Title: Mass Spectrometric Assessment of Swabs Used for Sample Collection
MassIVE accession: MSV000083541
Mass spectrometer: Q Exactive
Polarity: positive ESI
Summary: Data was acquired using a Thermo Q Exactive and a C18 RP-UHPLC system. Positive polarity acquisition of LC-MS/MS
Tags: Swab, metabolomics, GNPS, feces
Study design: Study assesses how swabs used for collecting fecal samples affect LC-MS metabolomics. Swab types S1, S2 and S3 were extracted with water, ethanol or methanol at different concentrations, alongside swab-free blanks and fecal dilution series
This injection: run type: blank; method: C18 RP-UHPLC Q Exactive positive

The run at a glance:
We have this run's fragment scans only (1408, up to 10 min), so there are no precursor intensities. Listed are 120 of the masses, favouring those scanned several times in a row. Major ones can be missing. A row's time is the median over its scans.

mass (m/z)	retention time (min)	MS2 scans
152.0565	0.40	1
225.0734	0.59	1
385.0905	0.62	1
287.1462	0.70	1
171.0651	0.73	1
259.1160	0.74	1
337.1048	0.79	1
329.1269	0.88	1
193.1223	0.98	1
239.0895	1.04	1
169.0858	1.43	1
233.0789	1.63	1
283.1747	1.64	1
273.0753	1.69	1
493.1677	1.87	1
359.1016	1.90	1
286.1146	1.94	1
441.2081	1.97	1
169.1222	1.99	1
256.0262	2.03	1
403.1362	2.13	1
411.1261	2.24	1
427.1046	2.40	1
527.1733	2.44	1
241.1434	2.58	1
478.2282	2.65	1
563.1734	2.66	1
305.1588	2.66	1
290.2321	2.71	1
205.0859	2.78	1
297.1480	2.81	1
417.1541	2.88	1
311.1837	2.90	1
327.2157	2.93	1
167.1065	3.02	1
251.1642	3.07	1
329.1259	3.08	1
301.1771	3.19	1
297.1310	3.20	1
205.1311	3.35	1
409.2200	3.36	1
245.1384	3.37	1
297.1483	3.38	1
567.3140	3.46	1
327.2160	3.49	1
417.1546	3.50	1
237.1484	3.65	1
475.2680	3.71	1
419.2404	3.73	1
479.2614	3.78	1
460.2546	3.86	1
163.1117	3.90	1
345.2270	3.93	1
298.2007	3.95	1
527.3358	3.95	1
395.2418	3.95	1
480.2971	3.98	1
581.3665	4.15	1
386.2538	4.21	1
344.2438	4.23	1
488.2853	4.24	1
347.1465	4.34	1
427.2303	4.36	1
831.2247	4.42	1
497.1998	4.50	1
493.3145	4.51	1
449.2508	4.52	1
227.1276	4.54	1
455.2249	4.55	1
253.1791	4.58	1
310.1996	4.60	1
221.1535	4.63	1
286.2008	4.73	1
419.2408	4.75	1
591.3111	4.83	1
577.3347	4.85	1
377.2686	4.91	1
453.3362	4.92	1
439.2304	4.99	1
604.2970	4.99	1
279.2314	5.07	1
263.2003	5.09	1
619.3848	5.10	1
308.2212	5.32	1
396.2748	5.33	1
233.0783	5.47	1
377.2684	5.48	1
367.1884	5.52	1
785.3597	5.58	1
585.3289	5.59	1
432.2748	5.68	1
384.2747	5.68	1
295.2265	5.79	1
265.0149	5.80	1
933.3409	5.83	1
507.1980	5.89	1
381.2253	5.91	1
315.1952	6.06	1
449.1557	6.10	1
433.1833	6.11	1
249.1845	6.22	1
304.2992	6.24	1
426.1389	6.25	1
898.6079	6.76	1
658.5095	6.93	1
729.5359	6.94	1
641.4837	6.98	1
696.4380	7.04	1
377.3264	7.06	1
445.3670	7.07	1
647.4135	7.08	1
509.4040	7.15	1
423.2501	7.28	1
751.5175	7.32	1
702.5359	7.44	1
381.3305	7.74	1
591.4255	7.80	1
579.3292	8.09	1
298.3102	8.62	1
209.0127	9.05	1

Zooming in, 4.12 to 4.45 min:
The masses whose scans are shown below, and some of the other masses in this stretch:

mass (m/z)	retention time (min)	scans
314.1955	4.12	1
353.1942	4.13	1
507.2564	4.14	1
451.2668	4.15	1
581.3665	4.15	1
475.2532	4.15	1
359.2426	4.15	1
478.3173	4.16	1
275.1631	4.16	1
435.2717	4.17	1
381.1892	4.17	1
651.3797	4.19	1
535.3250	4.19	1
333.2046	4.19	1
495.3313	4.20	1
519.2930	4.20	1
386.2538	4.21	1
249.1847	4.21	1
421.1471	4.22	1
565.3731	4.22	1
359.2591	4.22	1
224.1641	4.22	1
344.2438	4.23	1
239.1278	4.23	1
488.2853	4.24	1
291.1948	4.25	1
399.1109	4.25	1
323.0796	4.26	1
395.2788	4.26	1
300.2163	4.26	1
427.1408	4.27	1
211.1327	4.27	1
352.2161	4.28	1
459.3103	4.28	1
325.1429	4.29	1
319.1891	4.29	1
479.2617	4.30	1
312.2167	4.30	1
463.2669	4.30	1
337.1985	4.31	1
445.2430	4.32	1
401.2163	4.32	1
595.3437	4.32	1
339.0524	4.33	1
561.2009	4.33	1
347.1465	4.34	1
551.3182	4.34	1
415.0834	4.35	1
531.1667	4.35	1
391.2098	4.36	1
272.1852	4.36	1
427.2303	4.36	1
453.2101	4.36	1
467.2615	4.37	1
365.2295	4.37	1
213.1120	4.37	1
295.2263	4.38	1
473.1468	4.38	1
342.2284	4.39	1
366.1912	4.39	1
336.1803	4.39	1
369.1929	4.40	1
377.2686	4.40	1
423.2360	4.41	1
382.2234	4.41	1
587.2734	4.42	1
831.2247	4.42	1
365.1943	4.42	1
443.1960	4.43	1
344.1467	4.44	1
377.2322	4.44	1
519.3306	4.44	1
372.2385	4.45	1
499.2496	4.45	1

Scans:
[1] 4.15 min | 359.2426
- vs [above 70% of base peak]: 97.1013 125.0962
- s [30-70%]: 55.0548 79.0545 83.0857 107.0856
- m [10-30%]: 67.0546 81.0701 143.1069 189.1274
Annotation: Tentative composition C19H35O6+. Another ion of the same compound would help confirm this.
Peak formulas, by exact mass: 55.0548: C4H7+; 67.0546: C5H7+; 79.0545: C6H7+; 81.0701: C6H9+; 83.0857: C6H11+; 97.1013: C7H13+; 107.0856: C8H11+; 143.1069: C8H15O2+; 189.1274: C13H17O+

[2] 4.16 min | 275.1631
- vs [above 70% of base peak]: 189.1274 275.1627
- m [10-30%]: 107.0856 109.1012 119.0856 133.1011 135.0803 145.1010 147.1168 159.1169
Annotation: Ion formula C17H23O3+; adduct and structure open.
Peak formulas, by exact mass: 107.0856: C8H11+; 109.1012: C8H13+; 119.0856: C9H11+; 133.1011: C10H13+; 145.1010: C11H13+; 147.1168: C11H15+; 159.1169: C12H15+; 189.1274: C13H17O+ (C4H6O2 lost); 275.1627: C17H23O3+ (precursor)

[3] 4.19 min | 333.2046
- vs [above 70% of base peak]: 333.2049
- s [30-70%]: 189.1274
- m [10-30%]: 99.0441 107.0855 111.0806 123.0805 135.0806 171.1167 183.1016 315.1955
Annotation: Ion formula C20H29O4+; adduct and structure open.
Peak formulas, by exact mass: 99.0441: C5H7O2+; 107.0855: C8H11+; 111.0806: C7H11O+; 171.1167: C13H15+; 183.1016: C10H15O3+; 189.1274: C13H17O+; 315.1955: C20H27O3+ (H2O lost); 333.2049: C20H29O4+ (precursor)

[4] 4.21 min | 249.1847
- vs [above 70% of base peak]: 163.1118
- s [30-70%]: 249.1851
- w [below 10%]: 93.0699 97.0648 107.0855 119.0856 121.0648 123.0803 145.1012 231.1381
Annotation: Ion formula C16H25O2+; adduct and structure open.
Peak formulas, by exact mass: 93.0699: C7H9+; 97.0648: C6H9O+; 107.0855: C8H11+; 119.0856: C9H11+; 121.0648: C8H9O+; 145.1012: C11H13+; 163.1118: C11H15O+ (C5H10O lost); 249.1851: C16H25O2+ (precursor)

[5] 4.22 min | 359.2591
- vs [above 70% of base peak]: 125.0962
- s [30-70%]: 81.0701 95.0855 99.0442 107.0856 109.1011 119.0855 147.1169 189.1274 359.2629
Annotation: Tentative composition C23H35O3+.
Peak formulas, by exact mass: 81.0701: C6H9+; 95.0855: C7H11+; 99.0442: C5H7O2+; 107.0856: C8H11+; 109.1011: C8H13+; 119.0855: C9H11+; 147.1169: C11H15+; 189.1274: C13H17O+

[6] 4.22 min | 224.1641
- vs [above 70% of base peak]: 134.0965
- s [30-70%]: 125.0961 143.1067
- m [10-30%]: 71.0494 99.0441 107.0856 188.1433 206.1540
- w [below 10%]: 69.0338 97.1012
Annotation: Ion formula C13H22NO2+; adduct and structure open.
Peak formulas, by exact mass: 69.0338: C4H5O+; 71.0494: C4H7O+; 97.1012: C7H13+; 99.0441: C5H7O2+; 107.0856: C8H11+; 134.0965: C9H12N+ (C4H10O2 lost); 143.1067: C8H15O2+ (C5H7N lost); 188.1433: C13H18N+ (2 H2O lost); 206.1540: C13H20NO+ (H2O lost)

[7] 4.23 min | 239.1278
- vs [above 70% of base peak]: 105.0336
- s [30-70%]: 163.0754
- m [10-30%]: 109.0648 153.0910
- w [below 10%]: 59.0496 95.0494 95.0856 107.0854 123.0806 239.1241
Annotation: Likely formula C13H18O4 ([M+H]+, ion C13H19O4+).
Peak formulas, by exact mass: 59.0496: C3H7O+; 95.0494: C6H7O+; 95.0856: C7H11+; 105.0336: C7H5O+; 107.0854: C8H11+; 109.0648: C7H9O+; 153.0910: C9H13O2+ (C4H6O2 lost); 163.0754: C10H11O2+ (C3H8O2 lost)

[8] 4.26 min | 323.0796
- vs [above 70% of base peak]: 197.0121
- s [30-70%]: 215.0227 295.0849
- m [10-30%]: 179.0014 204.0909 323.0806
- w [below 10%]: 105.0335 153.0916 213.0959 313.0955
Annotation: Reads as metal adduct ion.

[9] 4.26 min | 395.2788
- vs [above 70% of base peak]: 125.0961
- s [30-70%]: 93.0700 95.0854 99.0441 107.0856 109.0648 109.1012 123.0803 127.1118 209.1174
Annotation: Ion formula C23H39O5+; adduct and structure open. A better scan would help confirm this.
Peak formulas, by exact mass: 93.0700: C7H9+; 95.0854: C7H11+; 99.0441: C5H7O2+; 107.0856: C8H11+; 109.0648: C7H9O+; 109.1012: C8H13+; 127.1118: C8H15O+; 209.1174: C12H17O3+

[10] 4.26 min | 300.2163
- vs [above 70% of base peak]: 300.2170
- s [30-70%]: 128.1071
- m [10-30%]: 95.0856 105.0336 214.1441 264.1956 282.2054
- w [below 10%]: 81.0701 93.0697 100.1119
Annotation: Tentative composition C16H30NO4+.
Peak formulas, by exact mass: 81.0701: C6H9+; 93.0697: C7H9+; 95.0856: C7H11+; 100.1119: C6H14N+; 105.0336: C7H5O+; 128.1071: C7H14NO+; 214.1441: C11H20NO3+ (C5H10O lost); 264.1956: C16H26NO2+ (2 H2O lost); 282.2054: C16H28NO3+ (H2O lost); 300.2170: C16H30NO4+ (precursor)

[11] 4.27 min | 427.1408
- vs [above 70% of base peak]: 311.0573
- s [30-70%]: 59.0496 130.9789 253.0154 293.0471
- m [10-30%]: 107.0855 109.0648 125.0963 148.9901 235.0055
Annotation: Low-mass fragments fit 109.0648 C7H9O+, 107.0855 C8H11+, 59.0496 C3H7O+.

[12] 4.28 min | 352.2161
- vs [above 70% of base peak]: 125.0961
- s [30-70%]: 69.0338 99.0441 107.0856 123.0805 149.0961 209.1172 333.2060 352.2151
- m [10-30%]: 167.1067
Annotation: Low-mass fragments fit 149.0961 C10H13O+, 107.0856 C8H11+, 99.0441 C5H7O2+, 69.0338 C4H5O+.

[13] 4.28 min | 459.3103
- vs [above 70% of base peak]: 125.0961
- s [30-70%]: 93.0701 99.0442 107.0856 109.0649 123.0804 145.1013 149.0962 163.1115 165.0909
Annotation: Tentative composition C28H43O5+. The call may need more than this one scan.
Peak formulas, by exact mass: 93.0701: C7H9+; 99.0442: C5H7O2+; 107.0856: C8H11+; 109.0649: C7H9O+; 145.1013: C11H13+; 149.0962: C10H13O+; 163.1115: C11H15O+; 165.0909: C10H13O2+

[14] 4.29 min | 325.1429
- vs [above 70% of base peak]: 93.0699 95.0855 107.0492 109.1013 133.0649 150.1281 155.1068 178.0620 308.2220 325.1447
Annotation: Tentative composition C20H21O4+. A better scan would help confirm this.
Peak formulas, by exact mass: 93.0699: C7H9+; 95.0855: C7H11+; 107.0492: C7H7O+; 109.1013: C8H13+; 133.0649: C9H9O+; 155.1068: C9H15O2+; 178.0620: C10H10O3+•; 325.1447: C20H21O4+ (precursor)

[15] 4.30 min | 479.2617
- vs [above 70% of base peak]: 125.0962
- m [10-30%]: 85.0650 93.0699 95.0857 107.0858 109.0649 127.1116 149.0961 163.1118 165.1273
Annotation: Candidate ion formulas, none certain: C26H39O8+, score 0.25. Low-mass fragments fit 165.1273 C11H17O+, 163.1118 C11H15O+, 149.0961 C10H13O+, 127.1116 C8H15O+, 109.0649 C7H9O+, 107.0858 C8H11+, 95.0857 C7H11+, 93.0699 C7H9+, 85.0650 C5H9O+.

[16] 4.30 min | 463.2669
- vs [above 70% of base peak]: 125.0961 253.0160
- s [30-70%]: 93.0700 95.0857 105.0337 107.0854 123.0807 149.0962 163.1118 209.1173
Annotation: Low-mass fragments fit 163.1118 C11H15O+, 149.0962 C10H13O+, 107.0854 C8H11+, 95.0857 C7H11+, 93.0700 C7H9+.

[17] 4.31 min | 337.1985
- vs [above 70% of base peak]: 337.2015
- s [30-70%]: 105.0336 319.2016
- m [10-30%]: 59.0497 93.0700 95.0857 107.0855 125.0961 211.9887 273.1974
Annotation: Low-mass fragments fit 107.0855 C8H11+, 95.0857 C7H11+, 93.0700 C7H9+, 59.0497 C3H7O+.

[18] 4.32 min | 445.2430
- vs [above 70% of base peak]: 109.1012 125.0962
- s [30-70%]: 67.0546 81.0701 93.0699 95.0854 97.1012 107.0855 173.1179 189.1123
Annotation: Tentative composition C22H37O9+.
Peak formulas, by exact mass: 67.0546: C5H7+; 81.0701: C6H9+; 93.0699: C7H9+; 95.0854: C7H11+; 97.1012: C7H13+; 107.0855: C8H11+; 109.1012: C8H13+; 173.1179: C9H17O3+; 189.1123: C9H17O4+

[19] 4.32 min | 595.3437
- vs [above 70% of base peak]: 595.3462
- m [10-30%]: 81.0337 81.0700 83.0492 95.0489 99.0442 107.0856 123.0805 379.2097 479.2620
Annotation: Candidate ion formulas, none certain: C27H51N2O12+, score 0.30. Low-mass fragments fit 107.0856 C8H11+, 99.0442 C5H7O2+, 95.0489 C6H7O+, 83.0492 C5H7O+, 81.0700 C6H9+, 81.0337 C5H5O+.

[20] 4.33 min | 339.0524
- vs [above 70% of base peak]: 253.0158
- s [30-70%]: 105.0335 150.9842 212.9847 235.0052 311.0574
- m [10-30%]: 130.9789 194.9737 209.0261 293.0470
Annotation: Reads as iron adduct ion (FeC14H19O6+).

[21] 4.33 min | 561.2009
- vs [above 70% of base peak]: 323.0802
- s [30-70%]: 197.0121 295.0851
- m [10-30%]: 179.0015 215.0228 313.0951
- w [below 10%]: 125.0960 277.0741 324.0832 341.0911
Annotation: Candidate ion formulas, none certain: C26H33N4O8S+, score 0.14.

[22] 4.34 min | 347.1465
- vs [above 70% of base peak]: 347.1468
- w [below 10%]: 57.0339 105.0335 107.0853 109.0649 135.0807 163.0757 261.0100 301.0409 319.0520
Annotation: Likely formula C17H24O6 ([M+Na]+, ion C17H24NaO6+).
Peak formulas, by exact mass: 57.0339: C3H5O+; 105.0335: C7H5O+; 107.0853: C8H11+; 109.0649: C7H9O+; 163.0757: C10H11O2+; 347.1468: C17H24NaO6+ (precursor)

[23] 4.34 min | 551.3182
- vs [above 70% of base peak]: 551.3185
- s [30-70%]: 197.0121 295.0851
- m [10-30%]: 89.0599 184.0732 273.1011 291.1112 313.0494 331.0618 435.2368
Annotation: Low-mass fragments fit 89.0599 C4H9O2+. Often a marker: 89.0599 (polyethylene glycol unit); isomers are possible.

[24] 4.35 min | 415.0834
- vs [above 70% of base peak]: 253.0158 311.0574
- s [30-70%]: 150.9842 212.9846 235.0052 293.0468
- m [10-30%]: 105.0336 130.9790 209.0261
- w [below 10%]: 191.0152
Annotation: Reads as iron adduct ion (FeC17H26NO5Cl+).

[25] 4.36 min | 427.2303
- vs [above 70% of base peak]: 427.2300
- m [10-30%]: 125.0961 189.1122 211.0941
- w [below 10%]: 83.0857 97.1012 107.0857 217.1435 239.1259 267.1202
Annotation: Tentative composition C20H36NaO8+.
Peak formulas, by exact mass: 83.0857: C6H11+; 97.1012: C7H13+; 107.0857: C8H11+; 189.1122: C9H17O4+; 211.0941: C9H16NaO4+; 217.1435: C11H21O4+; 239.1259: C11H20NaO4+; 267.1202: C12H20NaO5+; 427.2300: C20H36NaO8+ (precursor)

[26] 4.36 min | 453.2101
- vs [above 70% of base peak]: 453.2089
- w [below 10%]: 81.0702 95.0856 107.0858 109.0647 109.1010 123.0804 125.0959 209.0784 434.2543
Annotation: Tentative composition C21H34NaO9+. A better scan would help confirm this.
Peak formulas, by exact mass: 81.0702: C6H9+; 95.0856: C7H11+; 107.0858: C8H11+; 109.0647: C7H9O+; 109.1010: C8H13+; 209.0784: C9H14NaO4+; 453.2089: C21H34NaO9+ (precursor)

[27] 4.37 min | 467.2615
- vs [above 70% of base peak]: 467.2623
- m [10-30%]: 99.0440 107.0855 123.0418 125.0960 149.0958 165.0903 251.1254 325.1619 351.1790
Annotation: Tentative composition C25H39O8+. A better scan would help confirm this.
Peak formulas, by exact mass: 99.0440: C5H7O2+; 107.0855: C8H11+; 149.0958: C10H13O+; 165.0903: C10H13O2+; 351.1790: C19H27O6+; 467.2623: C25H39O8+ (precursor)

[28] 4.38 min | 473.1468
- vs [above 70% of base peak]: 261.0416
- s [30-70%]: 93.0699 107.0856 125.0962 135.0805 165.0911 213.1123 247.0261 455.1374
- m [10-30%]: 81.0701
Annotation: Candidate ion formulas, none certain: C28H22N2NaO4+, score 0.18; C24H26ClN2O6+, score 0.13. Neutral losses: H2O to 455.1374. Low-mass fragments fit 107.0856 C8H11+, 93.0699 C7H9+, 81.0701 C6H9+.

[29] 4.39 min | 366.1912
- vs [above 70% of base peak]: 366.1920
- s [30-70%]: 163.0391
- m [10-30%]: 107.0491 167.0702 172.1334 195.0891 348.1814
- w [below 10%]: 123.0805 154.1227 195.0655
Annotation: Formula C19H27NO6 ([M+H]+), rings plus double bonds: 7. No structure assigned.
Peak formulas, by exact mass: 107.0491: C7H7O+; 154.1227: C9H16NO+; 163.0391: C9H7O3+; 167.0702: C9H11O3+; 172.1334: C9H18NO2+; 195.0655: C10H11O4+; 195.0891: C10H13NO3+•; 348.1814: C19H26NO5+ (H2O lost); 366.1920: C19H28NO6+ (precursor)

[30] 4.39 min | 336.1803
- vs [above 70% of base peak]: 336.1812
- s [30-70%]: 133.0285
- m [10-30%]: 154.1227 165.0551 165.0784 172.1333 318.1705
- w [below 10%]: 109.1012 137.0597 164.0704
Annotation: Likely formula C18H25NO5 ([M+H]+, ion C18H26NO5+).
Peak formulas, by exact mass: 109.1012: C8H13+; 133.0285: C8H5O2+; 137.0597: C8H9O2+; 154.1227: C9H16NO+; 164.0704: C9H10NO2+; 165.0551: C9H9O3+; 165.0784: C9H11NO2+•; 172.1333: C9H18NO2+; 318.1705: C18H24NO4+ (H2O lost); 336.1812: C18H26NO5+ (precursor)

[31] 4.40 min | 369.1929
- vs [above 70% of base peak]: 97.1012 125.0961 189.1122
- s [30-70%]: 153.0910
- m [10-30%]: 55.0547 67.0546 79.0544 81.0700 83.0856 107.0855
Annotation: Candidate ion formulas, none certain: C16H33O7S+, score 0.85. Top candidate: [M+H]+ of C16H32O7S. If C16H33O7S+: assigned ions: 189.1122 C9H17O4+, 153.0910 C9H13O2+, 107.0855 C8H11+, 97.1012 C7H13+, 83.0856 C6H11+, 81.0700 C6H9+, 79.0544 C6H7+, 67.0546 C5H7+, 55.0547 C4H7+.

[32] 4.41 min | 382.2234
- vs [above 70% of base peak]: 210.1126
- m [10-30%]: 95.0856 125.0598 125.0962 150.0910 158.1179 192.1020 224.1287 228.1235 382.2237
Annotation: Candidate ion formulas, none certain: C20H32NO6+, score 0.74. If C20H32NO6+: assigned ions: 228.1235 C11H18NO4+, 224.1287 C12H18NO3+, 210.1126 C11H16NO3+, 192.1020 C11H14NO2+, 158.1179 C8H16NO2+, 150.0910 C9H12NO+, 125.0598 C7H9O2+, 95.0856 C7H11+.

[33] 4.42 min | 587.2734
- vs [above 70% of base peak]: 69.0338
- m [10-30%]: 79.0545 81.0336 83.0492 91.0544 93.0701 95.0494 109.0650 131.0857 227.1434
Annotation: Low-mass fragments fit 131.0857 C10H11+, 109.0650 C7H9O+, 95.0494 C6H7O+, 93.0701 C7H9+, 91.0544 C7H7+, 83.0492 C5H7O+, 81.0336 C5H5O+, 79.0545 C6H7+, 69.0338 C4H5O+. Often a marker: 91.0544 (benzyl or tropylium); isomers are possible.

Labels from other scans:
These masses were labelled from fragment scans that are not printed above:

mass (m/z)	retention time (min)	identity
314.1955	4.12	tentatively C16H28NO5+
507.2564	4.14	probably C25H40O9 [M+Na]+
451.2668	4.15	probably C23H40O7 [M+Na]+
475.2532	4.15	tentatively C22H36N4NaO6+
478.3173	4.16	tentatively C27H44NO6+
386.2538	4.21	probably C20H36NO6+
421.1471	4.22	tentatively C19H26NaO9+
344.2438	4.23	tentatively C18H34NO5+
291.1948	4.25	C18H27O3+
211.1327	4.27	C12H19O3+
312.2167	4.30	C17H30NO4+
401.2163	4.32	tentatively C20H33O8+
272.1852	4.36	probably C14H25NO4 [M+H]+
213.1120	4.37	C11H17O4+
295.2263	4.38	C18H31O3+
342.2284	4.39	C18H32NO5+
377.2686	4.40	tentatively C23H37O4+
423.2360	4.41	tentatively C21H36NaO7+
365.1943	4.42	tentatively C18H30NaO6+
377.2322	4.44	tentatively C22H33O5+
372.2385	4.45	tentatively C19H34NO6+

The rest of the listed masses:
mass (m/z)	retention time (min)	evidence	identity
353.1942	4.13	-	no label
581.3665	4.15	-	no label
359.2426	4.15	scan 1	tentatively C19H35O6+
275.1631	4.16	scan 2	C17H23O3+
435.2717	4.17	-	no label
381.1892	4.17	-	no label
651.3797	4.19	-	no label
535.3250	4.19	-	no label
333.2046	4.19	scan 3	C20H29O4+
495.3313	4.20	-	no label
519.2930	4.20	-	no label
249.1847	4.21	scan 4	C16H25O2+
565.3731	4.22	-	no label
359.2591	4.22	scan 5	tentatively C23H35O3+
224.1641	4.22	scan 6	C13H22NO2+
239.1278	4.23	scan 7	probably C13H18O4 [M+H]+
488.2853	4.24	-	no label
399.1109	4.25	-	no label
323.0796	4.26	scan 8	probably a metal adduct ion
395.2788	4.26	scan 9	probably C23H39O5+
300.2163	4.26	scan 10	tentatively C16H30NO4+
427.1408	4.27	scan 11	no label
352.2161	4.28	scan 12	no label
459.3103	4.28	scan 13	tentatively C28H43O5+
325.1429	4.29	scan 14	tentatively C20H21O4+
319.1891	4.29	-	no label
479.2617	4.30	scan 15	no label
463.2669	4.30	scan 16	no label
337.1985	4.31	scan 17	no label
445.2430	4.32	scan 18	tentatively C22H37O9+
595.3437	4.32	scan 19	no label
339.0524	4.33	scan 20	probably an iron adduct ion
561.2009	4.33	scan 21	no label
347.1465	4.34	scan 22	probably C17H24O6 [M+Na]+
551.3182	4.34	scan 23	no label
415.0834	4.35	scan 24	probably an iron adduct ion
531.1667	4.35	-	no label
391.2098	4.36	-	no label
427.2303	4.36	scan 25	tentatively C20H36NaO8+
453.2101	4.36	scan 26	tentatively C21H34NaO9+
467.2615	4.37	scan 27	tentatively C25H39O8+
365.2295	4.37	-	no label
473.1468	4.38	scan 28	no label
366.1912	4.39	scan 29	probably C19H27NO6 [M+H]+
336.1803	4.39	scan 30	probably C18H25NO5 [M+H]+
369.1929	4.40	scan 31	no label
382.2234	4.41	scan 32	no label
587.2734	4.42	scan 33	no label
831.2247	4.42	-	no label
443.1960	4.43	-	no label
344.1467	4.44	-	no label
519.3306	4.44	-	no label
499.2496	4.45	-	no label